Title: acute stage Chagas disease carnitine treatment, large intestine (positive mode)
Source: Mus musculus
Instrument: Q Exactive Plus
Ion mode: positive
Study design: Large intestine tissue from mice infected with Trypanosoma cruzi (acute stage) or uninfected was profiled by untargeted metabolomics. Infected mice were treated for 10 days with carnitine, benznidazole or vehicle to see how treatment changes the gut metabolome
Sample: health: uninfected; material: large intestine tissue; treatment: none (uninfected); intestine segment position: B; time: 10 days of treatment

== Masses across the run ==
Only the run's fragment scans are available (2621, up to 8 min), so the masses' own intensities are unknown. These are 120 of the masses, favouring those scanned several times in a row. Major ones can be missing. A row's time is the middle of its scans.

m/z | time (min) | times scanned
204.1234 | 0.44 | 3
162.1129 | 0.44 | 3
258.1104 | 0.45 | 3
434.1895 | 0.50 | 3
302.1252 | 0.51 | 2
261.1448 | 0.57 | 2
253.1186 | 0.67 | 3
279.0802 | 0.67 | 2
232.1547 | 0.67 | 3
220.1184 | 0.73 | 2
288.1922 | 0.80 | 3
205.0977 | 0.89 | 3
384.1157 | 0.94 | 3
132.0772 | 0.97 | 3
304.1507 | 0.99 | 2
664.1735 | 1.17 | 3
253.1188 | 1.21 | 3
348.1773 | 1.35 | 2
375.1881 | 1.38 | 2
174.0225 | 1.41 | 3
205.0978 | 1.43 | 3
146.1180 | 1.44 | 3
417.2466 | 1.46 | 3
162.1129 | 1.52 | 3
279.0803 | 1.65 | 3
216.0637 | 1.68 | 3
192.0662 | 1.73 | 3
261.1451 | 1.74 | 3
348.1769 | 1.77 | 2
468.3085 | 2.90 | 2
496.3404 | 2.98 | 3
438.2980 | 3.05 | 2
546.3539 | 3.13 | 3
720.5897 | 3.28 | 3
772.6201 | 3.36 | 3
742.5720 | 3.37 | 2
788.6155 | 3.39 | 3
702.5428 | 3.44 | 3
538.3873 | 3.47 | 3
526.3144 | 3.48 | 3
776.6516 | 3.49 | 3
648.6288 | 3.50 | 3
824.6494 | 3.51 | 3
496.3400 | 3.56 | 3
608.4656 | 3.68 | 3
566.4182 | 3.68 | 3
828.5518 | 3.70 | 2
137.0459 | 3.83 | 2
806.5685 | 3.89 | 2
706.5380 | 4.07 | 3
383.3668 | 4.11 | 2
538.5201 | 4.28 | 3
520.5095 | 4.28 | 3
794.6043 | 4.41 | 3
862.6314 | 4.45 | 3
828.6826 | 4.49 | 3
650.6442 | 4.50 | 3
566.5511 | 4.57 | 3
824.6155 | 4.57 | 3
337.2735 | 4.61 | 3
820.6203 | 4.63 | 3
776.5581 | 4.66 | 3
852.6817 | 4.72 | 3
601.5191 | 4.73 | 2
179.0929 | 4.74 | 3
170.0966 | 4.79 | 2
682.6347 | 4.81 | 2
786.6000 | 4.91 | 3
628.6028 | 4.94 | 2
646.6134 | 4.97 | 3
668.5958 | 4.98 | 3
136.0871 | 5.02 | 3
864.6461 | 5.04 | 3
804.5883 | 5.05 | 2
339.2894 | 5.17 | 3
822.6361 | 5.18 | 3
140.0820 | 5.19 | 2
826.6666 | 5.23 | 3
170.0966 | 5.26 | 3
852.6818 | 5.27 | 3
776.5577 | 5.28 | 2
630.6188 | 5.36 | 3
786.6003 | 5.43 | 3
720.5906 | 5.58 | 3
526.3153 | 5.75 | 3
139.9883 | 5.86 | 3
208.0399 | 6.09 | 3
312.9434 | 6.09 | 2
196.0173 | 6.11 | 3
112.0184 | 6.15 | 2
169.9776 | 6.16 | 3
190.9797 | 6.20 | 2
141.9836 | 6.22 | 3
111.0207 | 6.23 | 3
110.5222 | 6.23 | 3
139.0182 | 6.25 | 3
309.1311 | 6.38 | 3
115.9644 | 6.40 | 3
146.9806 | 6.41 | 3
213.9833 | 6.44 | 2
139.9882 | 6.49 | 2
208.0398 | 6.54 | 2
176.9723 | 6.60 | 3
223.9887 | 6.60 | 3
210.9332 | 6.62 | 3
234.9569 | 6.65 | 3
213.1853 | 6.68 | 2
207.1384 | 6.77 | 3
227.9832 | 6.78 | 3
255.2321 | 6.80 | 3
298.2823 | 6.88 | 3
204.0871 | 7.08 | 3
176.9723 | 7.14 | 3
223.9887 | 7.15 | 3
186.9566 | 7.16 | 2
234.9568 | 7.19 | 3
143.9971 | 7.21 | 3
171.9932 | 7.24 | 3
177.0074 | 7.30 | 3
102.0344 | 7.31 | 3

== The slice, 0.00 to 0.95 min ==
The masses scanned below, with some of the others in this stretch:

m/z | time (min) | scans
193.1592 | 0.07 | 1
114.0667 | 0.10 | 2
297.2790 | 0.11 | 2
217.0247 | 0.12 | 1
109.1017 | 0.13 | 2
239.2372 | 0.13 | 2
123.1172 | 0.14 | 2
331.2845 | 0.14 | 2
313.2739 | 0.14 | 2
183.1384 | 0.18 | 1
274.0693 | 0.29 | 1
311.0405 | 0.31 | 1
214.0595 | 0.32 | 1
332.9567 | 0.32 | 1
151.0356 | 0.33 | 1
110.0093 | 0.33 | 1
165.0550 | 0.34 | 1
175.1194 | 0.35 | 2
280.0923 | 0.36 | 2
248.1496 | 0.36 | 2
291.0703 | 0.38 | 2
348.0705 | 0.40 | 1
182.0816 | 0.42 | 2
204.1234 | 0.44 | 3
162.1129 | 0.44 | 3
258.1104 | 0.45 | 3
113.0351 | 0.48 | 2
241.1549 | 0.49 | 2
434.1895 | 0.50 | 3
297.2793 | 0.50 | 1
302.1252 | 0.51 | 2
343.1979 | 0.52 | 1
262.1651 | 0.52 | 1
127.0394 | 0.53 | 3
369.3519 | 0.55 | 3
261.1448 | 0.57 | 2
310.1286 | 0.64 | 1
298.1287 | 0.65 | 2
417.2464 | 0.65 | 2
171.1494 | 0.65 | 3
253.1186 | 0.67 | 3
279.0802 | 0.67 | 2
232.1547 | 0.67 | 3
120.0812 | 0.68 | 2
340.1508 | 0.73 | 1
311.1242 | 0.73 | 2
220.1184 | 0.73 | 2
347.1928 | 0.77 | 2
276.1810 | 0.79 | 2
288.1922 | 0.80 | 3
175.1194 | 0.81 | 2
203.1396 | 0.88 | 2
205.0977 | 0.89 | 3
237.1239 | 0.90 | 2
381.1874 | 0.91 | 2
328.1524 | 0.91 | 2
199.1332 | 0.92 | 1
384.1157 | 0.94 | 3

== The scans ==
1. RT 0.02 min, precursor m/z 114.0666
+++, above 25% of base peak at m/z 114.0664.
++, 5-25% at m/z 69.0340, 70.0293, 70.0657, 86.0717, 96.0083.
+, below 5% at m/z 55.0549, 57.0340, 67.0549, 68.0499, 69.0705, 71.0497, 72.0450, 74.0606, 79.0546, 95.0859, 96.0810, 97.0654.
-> C4H8N3O+; most likely C4H7N3O as [M+H]+. No structure assigned.

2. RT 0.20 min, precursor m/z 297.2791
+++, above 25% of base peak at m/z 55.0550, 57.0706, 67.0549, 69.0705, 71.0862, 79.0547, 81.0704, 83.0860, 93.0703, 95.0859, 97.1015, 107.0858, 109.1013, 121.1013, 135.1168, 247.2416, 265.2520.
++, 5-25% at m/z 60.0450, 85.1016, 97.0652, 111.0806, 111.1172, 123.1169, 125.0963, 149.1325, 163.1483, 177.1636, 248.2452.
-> A weak lead: FA 18:1 methyl ester, C19H36O2, [M+H]+.
Peak formulas, by exact mass:
  55.0550 = C4H7+
  57.0706 = C4H9+
  67.0549 = C5H7+
  69.0705 = C5H9+
  71.0862 = C5H11+
  79.0547 = C6H7+
  81.0704 = C6H9+
  83.0860 = C6H11+
  85.1016 = C6H13+
  93.0703 = C7H9+
  95.0859 = C7H11+
  97.0652 = C6H9O+
  97.1015 = C7H13+
  107.0858 = C8H11+
  109.1013 = C8H13+
  111.0806 = C7H11O+
  111.1172 = C8H15+
  121.1013 = C9H13+
  123.1169 = C9H15+
  125.0963 = C8H13O+
  135.1168 = C10H15+
  149.1325 = C11H17+
  163.1483 = C12H19+
  247.2416 = C18H31+
  265.2520 = C18H33O+ (loss of CH4O)

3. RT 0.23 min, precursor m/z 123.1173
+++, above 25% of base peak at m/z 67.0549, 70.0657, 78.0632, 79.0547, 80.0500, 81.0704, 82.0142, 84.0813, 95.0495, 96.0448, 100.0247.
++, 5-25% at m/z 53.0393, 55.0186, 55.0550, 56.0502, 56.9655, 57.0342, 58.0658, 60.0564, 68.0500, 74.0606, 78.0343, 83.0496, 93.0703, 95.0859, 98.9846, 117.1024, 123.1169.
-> Neutral losses: C2H4 to 95.0859, C3H6 to 81.0704, C4H8 to 67.0549, C5H8 to 55.0550. Fragments with one fitting formula: 95.0859 C7H11+, 93.0703 C7H9+, 81.0704 C6H9+, 79.0547 C6H7+, 67.0549 C5H7+, 55.0550 C4H7+, 53.0393 C4H5+. No formula scored well. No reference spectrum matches.

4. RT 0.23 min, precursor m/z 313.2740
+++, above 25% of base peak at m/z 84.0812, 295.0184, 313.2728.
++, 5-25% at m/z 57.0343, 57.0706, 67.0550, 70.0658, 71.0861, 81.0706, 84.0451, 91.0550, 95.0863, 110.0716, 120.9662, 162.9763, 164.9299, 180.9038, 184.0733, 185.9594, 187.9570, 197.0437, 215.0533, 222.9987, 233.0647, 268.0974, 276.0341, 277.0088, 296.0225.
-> Fragments with one fitting formula: 95.0863 C7H11+, 91.0550 C7H7+, 84.0812 C5H10N+, 84.0451 C4H6NO+, 81.0706 C6H9+, 71.0861 C5H11+, 70.0658 C4H8N+, 67.0550 C5H7+, 57.0706 C4H9+, 57.0343 C3H5O+. Often a marker: 84.0812 (lysine or pipecolate immonium); isomers are possible. No formula scored well. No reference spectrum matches.

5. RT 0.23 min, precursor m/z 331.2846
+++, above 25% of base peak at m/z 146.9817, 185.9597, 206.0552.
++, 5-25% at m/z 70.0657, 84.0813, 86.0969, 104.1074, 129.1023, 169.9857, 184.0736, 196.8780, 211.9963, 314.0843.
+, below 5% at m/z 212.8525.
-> Fragments with one fitting formula: 104.1074 C5H14NO+, 86.0969 C5H12N+, 84.0813 C5H10N+, 70.0657 C4H8N+. No formula scored well. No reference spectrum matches.

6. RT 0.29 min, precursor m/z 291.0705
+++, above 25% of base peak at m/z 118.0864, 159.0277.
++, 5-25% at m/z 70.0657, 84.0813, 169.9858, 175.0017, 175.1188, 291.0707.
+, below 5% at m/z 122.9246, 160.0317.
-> Likely Inosine, O=c1nc[nH]c2c1ncn2C1OC(CO)C(O)C1O (C10H12N4O5, [M+Na]+). Likely class: Purine nucleosides.
Possible structures for C10H12N4O5 [M+Na]+ (probability):
  70% Inosine, O=c1nc[nH]c2c1ncn2C1OC(CO)C(O)C1O
  4% Allopurinol riboside, OCC1OC(n2ncc3c(O)ncnc32)C(O)C1O
  26% something else
Peak formulas, by exact mass:
  70.0657 = C4H8N+
  84.0813 = C5H10N+
  159.0277 = C5H4N4NaO+
  291.0707 = C10H12N4NaO5+ (precursor)

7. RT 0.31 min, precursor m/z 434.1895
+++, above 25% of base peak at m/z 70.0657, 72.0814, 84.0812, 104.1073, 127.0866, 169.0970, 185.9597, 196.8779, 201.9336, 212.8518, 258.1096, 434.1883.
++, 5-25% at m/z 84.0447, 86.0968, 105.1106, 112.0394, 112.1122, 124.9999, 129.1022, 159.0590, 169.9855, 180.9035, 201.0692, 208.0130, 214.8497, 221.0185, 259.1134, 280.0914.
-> Best ion formula, uncertain: C17H32N5O4S2+. This scan alone may not settle the call.
Peak formulas, by exact mass:
  70.0657 = C4H8N+
  72.0814 = C4H10N+
  84.0447 = C4H6NO+
  84.0812 = C5H10N+
  86.0968 = C5H12N+
  104.1073 = C5H14NO+
  112.0394 = C5H6NO2+
  112.1122 = C7H14N+
  127.0866 = C6H11N2O+
  129.1022 = C6H13N2O+
  159.0590 = C6H11N2OS+
  169.0970 = C8H13N2O2+
  201.0692 = C8H13N2O2S+
  258.1096 = C11H20N3S2+
  434.1883 = C17H32N5O4S2+ (precursor)

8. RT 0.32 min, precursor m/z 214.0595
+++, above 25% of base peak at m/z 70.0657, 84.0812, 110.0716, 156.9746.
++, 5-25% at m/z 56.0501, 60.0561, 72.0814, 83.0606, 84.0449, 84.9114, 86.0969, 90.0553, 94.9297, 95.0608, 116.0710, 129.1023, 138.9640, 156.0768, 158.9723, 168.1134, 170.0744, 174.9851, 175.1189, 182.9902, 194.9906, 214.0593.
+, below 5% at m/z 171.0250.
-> [M+K]+ of C6H13N3O3; best candidate, uncertain: Citrulline, NC(=O)NCCCC(N)C(=O)O. The call may need more than this one scan.
Possible structures for C6H13N3O3 [M+K]+ (probability):
  51% Citrulline, NC(=O)NCCCC(N)C(=O)O
  49% something else
Peak formulas, by exact mass:
  56.0501 = C3H6N+
  70.0657 = C4H8N+
  72.0814 = C4H10N+
  83.0606 = C4H7N2+
  84.0449 = C4H6NO+
  84.0812 = C5H10N+
  86.0969 = C5H12N+
  90.0553 = C3H8NO2+
  95.0608 = C5H7N2+
  110.0716 = C5H8N3+
  116.0710 = C5H10NO2+ (loss of CH3KN2O)
  129.1023 = C6H13N2O+ (loss of KNO2)
  156.0768 = C6H10N3O2+
  214.0593 = C6H13KN3O3+ (precursor)

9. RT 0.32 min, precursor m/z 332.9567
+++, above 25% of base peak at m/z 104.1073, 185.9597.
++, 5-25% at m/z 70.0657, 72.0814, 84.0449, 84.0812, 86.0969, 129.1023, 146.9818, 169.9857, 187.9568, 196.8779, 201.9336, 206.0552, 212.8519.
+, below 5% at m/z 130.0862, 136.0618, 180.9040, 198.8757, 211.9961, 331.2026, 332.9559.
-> Fragments with one fitting formula: 104.1073 C5H14NO+, 86.0969 C5H12N+, 84.0812 C5H10N+, 84.0449 C4H6NO+, 72.0814 C4H10N+, 70.0657 C4H8N+. Often a marker: 104.1073 (choline), 84.0812 (lysine or pipecolate immonium), 70.0657 (proline immonium); isomers are possible. No formula scored well. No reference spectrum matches.

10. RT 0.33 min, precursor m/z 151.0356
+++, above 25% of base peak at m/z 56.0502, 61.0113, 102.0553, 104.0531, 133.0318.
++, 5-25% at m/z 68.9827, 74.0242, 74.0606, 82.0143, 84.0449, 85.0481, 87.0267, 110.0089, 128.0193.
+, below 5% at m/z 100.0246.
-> Fragments with one fitting formula: 84.0449 C4H6NO+, 74.0242 C2H4NO2+. No formula scored well. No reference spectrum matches.

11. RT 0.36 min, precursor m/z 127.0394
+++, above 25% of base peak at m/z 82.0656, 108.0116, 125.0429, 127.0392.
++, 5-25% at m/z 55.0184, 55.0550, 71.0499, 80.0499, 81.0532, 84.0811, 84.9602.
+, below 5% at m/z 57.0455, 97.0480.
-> Best ion formula, uncertain: C6H7O3+. This scan alone may not settle the call. Much of the strong signal is not assigned to this ion.

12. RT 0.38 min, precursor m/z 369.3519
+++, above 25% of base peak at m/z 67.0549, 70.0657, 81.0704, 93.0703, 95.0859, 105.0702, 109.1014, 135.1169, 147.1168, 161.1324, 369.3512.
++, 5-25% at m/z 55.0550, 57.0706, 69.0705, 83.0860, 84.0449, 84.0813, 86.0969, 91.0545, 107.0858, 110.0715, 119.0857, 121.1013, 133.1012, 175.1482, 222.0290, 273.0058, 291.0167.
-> Fragments with one fitting formula: 161.1324 C12H17+, 147.1168 C11H15+, 135.1169 C10H15+, 133.1012 C10H13+, 121.1013 C9H13+, 119.0857 C9H11+, 110.0715 C5H8N3+, 109.1014 C8H13+, 107.0858 C8H11+, 105.0702 C8H9+, 95.0859 C7H11+, 93.0703 C7H9+, 91.0545 C7H7+, 86.0969 C5H12N+, 84.0813 C5H10N+, 84.0449 C4H6NO+, 83.0860 C6H11+, 81.0704 C6H9+, 70.0657 C4H8N+, 69.0705 C5H9+, 67.0549 C5H7+, 57.0706 C4H9+, 55.0550 C4H7+. Often a marker: 110.0715 (histidine immonium), 91.0545 (benzyl or tropylium), 86.0969 (leucine or isoleucine immonium); isomers are possible. No formula scored well. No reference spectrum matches.

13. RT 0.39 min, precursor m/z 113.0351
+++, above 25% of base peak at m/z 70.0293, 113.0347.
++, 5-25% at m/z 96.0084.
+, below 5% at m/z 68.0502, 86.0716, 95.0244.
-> Likely Uracil, O=c1cc[nH]c(=O)[nH]1 (C4H4N2O2, [M+H]+). Likely class: Diazines.
Possible structures for C4H4N2O2 [M+H]+ (probability):
  83% Uracil, O=c1cc[nH]c(=O)[nH]1
  17% something else
Peak formulas, by exact mass:
  70.0293 = C3H4NO+ (loss of HNCO)
  95.0244 = C4H3N2O+ (loss of H2O)
  96.0084 = C4H2NO2+ (loss of NH3)
  113.0347 = C4H5N2O2+ (precursor)

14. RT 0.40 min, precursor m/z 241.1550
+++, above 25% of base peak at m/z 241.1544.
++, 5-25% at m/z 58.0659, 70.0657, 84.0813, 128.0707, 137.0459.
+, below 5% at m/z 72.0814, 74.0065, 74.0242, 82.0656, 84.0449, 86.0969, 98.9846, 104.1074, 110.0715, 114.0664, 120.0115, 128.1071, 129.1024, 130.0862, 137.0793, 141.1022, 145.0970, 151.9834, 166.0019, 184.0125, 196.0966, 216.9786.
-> Best ion formula, uncertain: C12H21N2O3+.
Peak formulas, by exact mass:
  58.0659 = C3H8N+
  70.0657 = C4H8N+
  72.0814 = C4H10N+
  74.0242 = C2H4NO2+
  82.0656 = C5H8N+
  84.0449 = C4H6NO+
  84.0813 = C5H10N+
  86.0969 = C5H12N+
  104.1074 = C5H14NO+
  128.0707 = C6H10NO2+
  128.1071 = C7H14NO+
  129.1024 = C6H13N2O+
  130.0862 = C6H12NO2+
  141.1022 = C7H13N2O+
  145.0970 = C6H13N2O2+ (loss of C6H8O)
  196.0966 = C10H14NO3+ (loss of C2H7N)
  241.1544 = C12H21N2O3+ (precursor)

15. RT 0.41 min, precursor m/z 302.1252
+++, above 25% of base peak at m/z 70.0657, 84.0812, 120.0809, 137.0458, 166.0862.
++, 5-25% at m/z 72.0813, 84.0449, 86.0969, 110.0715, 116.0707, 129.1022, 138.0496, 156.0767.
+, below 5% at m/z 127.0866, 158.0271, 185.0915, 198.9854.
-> Tentative formulas, best first: C14H16N5O3+, score 0.51. The first would be C14H15N5O3 as [M+H]+. Assuming C14H16N5O3+: fragments: 166.0862 C9H12NO2+, 156.0767 C6H10N3O2+, 137.0458 C5H5N4O+, 127.0866 C6H11N2O+, 120.0809 C8H10N+, 116.0707 C5H10NO2+, 110.0715 C5H8N3+, 84.0812 C5H10N+, 84.0449 C4H6NO+, 72.0813 C4H10N+, 70.0657 C4H8N+. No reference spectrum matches.

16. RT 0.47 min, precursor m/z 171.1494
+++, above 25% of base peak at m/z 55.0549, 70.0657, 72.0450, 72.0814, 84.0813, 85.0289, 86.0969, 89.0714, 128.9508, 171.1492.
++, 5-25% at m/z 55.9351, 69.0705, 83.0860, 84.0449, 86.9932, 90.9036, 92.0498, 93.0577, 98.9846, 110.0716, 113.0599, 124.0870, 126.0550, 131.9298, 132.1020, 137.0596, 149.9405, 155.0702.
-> Best ion formula, uncertain: C9H19N2O+.
Peak formulas, by exact mass:
  55.0549 = C4H7+
  69.0705 = C5H9+
  70.0657 = C4H8N+
  72.0450 = C3H6NO+ (loss of C6H13N)
  72.0814 = C4H10N+ (loss of C5H9NO)
  83.0860 = C6H11+ (loss of C3H8N2O)
  84.0449 = C4H6NO+ (loss of C5H13N)
  84.0813 = C5H10N+ (loss of C4H9NO)
  86.0969 = C5H12N+ (loss of C4H7NO)
  89.0714 = C3H9N2O+ (loss of C6H10)
  92.0498 = C6H6N+
  93.0577 = C6H7N+•
  171.1492 = C9H19N2O+ (precursor)

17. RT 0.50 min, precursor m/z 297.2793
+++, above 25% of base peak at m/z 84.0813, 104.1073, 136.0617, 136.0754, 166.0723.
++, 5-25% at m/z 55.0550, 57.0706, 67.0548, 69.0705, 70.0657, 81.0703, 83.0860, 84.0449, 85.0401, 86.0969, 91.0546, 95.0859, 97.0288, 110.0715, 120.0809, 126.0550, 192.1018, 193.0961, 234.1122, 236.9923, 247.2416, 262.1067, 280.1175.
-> Fragments with one fitting formula: 97.0288 C5H5O2+, 95.0859 C7H11+, 91.0546 C7H7+, 86.0969 C5H12N+, 85.0401 C3H5N2O+, 84.0813 C5H10N+, 84.0449 C4H6NO+, 83.0860 C6H11+, 81.0703 C6H9+, 70.0657 C4H8N+, 69.0705 C5H9+, 67.0548 C5H7+, 57.0706 C4H9+, 55.0550 C4H7+. Often a marker: 86.0969 (leucine or isoleucine immonium), 84.0813 (lysine or pipecolate immonium), 70.0657 (proline immonium); isomers are possible. No formula scored well. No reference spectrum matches.

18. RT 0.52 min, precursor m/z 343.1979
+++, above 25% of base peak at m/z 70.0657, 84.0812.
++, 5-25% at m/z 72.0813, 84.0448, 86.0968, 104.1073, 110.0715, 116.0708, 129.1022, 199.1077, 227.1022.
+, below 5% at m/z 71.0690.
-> C15H27N4O5+; most likely C15H26N4O5 as [M+H]+. No structure assigned. This scan alone may not settle the call.
Possible structures for C15H26N4O5 [M+H]+ (probability):
  5% Leu-Asn-Pro, CC(C)CC(N)C(=O)NC(CC(N)=O)C(=O)N1CCCC1C(=O)O
  3% Gln-Val-Pro, CC(C)C(NC(=O)C(N)CCC(N)=O)C(=O)N1CCCC1C(=O)O
  3% Asn-Ile-Pro, CCC(C)C(NC(=O)C(N)CC(N)=O)C(=O)N1CCCC1C(=O)O
  89% something else
Peak formulas, by exact mass:
  70.0657 = C4H8N+
  72.0813 = C4H10N+
  84.0448 = C4H6NO+
  84.0812 = C5H10N+
  86.0968 = C5H12N+
  104.1073 = C5H14NO+
  110.0715 = C5H8N3+
  116.0708 = C5H10NO2+
  129.1022 = C6H13N2O+
  199.1077 = C9H15N2O3+
  227.1022 = C10H15N2O4+

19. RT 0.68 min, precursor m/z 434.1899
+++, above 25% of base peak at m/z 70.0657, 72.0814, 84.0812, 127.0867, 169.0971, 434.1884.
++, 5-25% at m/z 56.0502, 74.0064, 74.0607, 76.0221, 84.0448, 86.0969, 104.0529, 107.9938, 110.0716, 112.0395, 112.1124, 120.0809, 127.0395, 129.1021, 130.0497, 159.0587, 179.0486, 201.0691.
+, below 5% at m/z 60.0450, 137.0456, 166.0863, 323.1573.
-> Best ion formula, uncertain: C17H32N5O4S2+. This scan alone may not settle the call.
Peak formulas, by exact mass:
  56.0502 = C3H6N+
  60.0450 = C2H6NO+
  70.0657 = C4H8N+
  72.0814 = C4H10N+
  74.0064 = C2H4NS+
  74.0607 = C3H8NO+
  76.0221 = C2H6NS+
  84.0448 = C4H6NO+
  84.0812 = C5H10N+
  86.0969 = C5H12N+
  104.0529 = C4H10NS+
  107.9938 = C2H6NS2+
  110.0716 = C5H8N3+
  112.0395 = C5H6NO2+
  112.1124 = C7H14N+
  120.0809 = C8H10N+
  127.0395 = C6H7O3+
  127.0867 = C6H11N2O+
  129.1021 = C6H13N2O+
  130.0497 = C5H8NO3+
  159.0587 = C6H11N2OS+
  166.0863 = C9H12NO2+
  169.0971 = C8H13N2O2+
  179.0486 = C5H11N2O3S+
  201.0691 = C8H13N2O2S+
  323.1573 = C12H27N4O2S2+
  434.1884 = C17H32N5O4S2+ (precursor)

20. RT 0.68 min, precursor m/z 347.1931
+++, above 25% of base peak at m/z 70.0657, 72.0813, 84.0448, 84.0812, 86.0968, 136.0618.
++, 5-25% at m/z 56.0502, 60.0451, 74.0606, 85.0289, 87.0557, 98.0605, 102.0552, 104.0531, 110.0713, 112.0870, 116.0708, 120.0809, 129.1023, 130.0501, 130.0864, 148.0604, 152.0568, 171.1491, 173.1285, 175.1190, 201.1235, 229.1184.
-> Tentatively Gln-Leu-Ser, CC(C)CC(NC(=O)C(N)CCC(N)=O)C(=O)NC(CO)C(=O)O or a related isomer (C14H26N4O6, [M+H]+).
Peak formulas, by exact mass:
  56.0502 = C3H6N+
  60.0451 = C2H6NO+
  70.0657 = C4H8N+
  72.0813 = C4H10N+
  74.0606 = C3H8NO+
  84.0448 = C4H6NO+
  84.0812 = C5H10N+
  85.0289 = C4H5O2+
  86.0968 = C5H12N+
  87.0557 = C3H7N2O+
  98.0605 = C5H8NO+
  102.0552 = C4H8NO2+
  110.0713 = C5H8N3+
  112.0870 = C5H10N3+
  116.0708 = C5H10NO2+
  120.0809 = C8H10N+
  129.1023 = C6H13N2O+
  130.0501 = C5H8NO3+
  130.0864 = C6H12NO2+
  136.0618 = C4H10NO4+
  148.0604 = C5H10NO4+
  171.1491 = C9H19N2O+
  173.1285 = C8H17N2O2+
  175.1190 = C6H15N4O2+
  201.1235 = C9H17N2O3+
  229.1184 = C10H17N2O4+

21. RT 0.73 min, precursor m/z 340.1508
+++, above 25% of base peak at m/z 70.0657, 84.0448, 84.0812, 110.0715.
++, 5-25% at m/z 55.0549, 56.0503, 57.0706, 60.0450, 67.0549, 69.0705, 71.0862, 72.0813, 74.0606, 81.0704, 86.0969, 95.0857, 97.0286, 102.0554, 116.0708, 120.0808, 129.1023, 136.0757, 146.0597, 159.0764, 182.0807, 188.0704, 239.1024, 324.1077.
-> Tentatively Ser-Ser-Phe, NC(CO)C(=O)NC(CO)C(=O)NC(Cc1ccccc1)C(=O)O or a related isomer (C15H21N3O6, [M+H]+). This scan alone may not settle the call.
Possible structures for C15H21N3O6 [M+H]+ (probability):
  38% Ser-Ser-Phe, NC(CO)C(=O)NC(CO)C(=O)NC(Cc1ccccc1)C(=O)O
  62% something else
Peak formulas, by exact mass:
  55.0549 = C4H7+
  56.0503 = C3H6N+
  57.0706 = C4H9+
  60.0450 = C2H6NO+
  67.0549 = C5H7+
  69.0705 = C5H9+
  70.0657 = C4H8N+
  71.0862 = C5H11+
  72.0813 = C4H10N+
  74.0606 = C3H8NO+
  81.0704 = C6H9+
  84.0448 = C4H6NO+
  84.0812 = C5H10N+
  86.0969 = C5H12N+
  95.0857 = C7H11+
  97.0286 = C5H5O2+
  102.0554 = C4H8NO2+
  110.0715 = C5H8N3+
  116.0708 = C5H10NO2+
  120.0808 = C8H10N+
  129.1023 = C6H13N2O+
  136.0757 = C8H10NO+
  146.0597 = C9H8NO+
  159.0764 = C6H11N2O3+
  182.0807 = C9H12NO3+
  188.0704 = C11H10NO2+
  239.1024 = C11H15N2O4+

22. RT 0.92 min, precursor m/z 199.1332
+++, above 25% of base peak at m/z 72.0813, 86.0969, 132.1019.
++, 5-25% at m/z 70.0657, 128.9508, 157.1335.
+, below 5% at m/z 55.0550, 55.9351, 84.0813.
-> No formula scored well. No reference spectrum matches.

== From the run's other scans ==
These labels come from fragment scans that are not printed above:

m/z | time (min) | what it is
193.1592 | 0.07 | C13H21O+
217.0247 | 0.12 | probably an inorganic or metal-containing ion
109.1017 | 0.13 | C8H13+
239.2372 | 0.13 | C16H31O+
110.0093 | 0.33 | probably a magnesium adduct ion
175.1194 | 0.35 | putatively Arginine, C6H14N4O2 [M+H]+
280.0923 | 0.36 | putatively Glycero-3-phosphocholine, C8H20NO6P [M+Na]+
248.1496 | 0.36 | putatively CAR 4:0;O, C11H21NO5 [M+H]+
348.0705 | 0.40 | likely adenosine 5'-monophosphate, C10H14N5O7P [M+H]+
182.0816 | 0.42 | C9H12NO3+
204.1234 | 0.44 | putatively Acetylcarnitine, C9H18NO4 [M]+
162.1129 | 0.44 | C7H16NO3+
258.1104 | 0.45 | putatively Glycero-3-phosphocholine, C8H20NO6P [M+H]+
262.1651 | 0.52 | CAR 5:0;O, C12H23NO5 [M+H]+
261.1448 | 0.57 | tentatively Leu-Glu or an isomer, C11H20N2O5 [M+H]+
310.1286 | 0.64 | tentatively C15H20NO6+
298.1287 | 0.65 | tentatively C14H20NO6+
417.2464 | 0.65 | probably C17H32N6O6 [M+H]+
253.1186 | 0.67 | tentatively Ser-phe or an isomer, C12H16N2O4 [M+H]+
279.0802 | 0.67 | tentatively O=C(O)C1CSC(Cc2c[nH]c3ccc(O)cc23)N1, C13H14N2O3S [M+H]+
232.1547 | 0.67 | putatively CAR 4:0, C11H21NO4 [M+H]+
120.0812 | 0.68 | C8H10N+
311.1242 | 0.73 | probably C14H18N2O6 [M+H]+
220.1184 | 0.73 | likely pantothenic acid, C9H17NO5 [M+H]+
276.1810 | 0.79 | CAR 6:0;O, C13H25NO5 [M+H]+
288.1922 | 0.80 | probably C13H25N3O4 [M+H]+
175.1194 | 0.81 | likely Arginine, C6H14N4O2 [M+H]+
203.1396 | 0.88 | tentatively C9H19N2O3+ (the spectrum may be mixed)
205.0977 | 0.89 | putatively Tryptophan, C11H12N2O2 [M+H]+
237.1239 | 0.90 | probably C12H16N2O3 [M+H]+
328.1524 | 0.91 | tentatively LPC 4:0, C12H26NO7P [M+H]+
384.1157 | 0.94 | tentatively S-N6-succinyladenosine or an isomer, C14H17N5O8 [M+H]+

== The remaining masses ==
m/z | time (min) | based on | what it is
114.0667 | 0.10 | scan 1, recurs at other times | probably C4H7N3O [M+H]+ (perhaps background, or a peak's tail)
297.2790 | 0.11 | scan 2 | tentatively FA 18:1 methyl ester, C19H36O2 [M+H]+
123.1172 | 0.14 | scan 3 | unknown
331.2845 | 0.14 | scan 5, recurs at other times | unknown (perhaps background, or a peak's tail)
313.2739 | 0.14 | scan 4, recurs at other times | unknown (perhaps background, or a peak's tail)
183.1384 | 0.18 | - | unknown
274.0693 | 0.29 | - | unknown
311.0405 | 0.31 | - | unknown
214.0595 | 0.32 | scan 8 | tentatively Citrulline, C6H13N3O3 [M+K]+
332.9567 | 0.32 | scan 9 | unknown
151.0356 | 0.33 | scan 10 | unknown
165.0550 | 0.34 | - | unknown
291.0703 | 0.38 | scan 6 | likely Inosine, C10H12N4O5 [M+Na]+
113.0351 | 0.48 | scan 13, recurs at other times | likely Uracil, C4H4N2O2 [M+H]+ (perhaps background, or a peak's tail)
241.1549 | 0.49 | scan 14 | tentatively C12H21N2O3+
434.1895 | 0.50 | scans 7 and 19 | tentatively C17H32N5O4S2+
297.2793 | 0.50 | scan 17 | unknown
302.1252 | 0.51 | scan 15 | unknown
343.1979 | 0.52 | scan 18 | probably C15H26N4O5 [M+H]+
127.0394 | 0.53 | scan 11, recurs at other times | tentatively C6H7O3+ (the spectrum may be mixed) (perhaps background, or a peak's tail)
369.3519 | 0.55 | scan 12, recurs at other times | unknown (perhaps background, or a peak's tail)
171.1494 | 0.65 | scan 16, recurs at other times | tentatively C9H19N2O+ (perhaps background, or a peak's tail)
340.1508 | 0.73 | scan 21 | tentatively Ser-Ser-Phe or an isomer, C15H21N3O6 [M+H]+
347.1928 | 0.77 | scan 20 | tentatively Gln-Leu-Ser or an isomer, C14H26N4O6 [M+H]+
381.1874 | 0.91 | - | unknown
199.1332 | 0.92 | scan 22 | unknown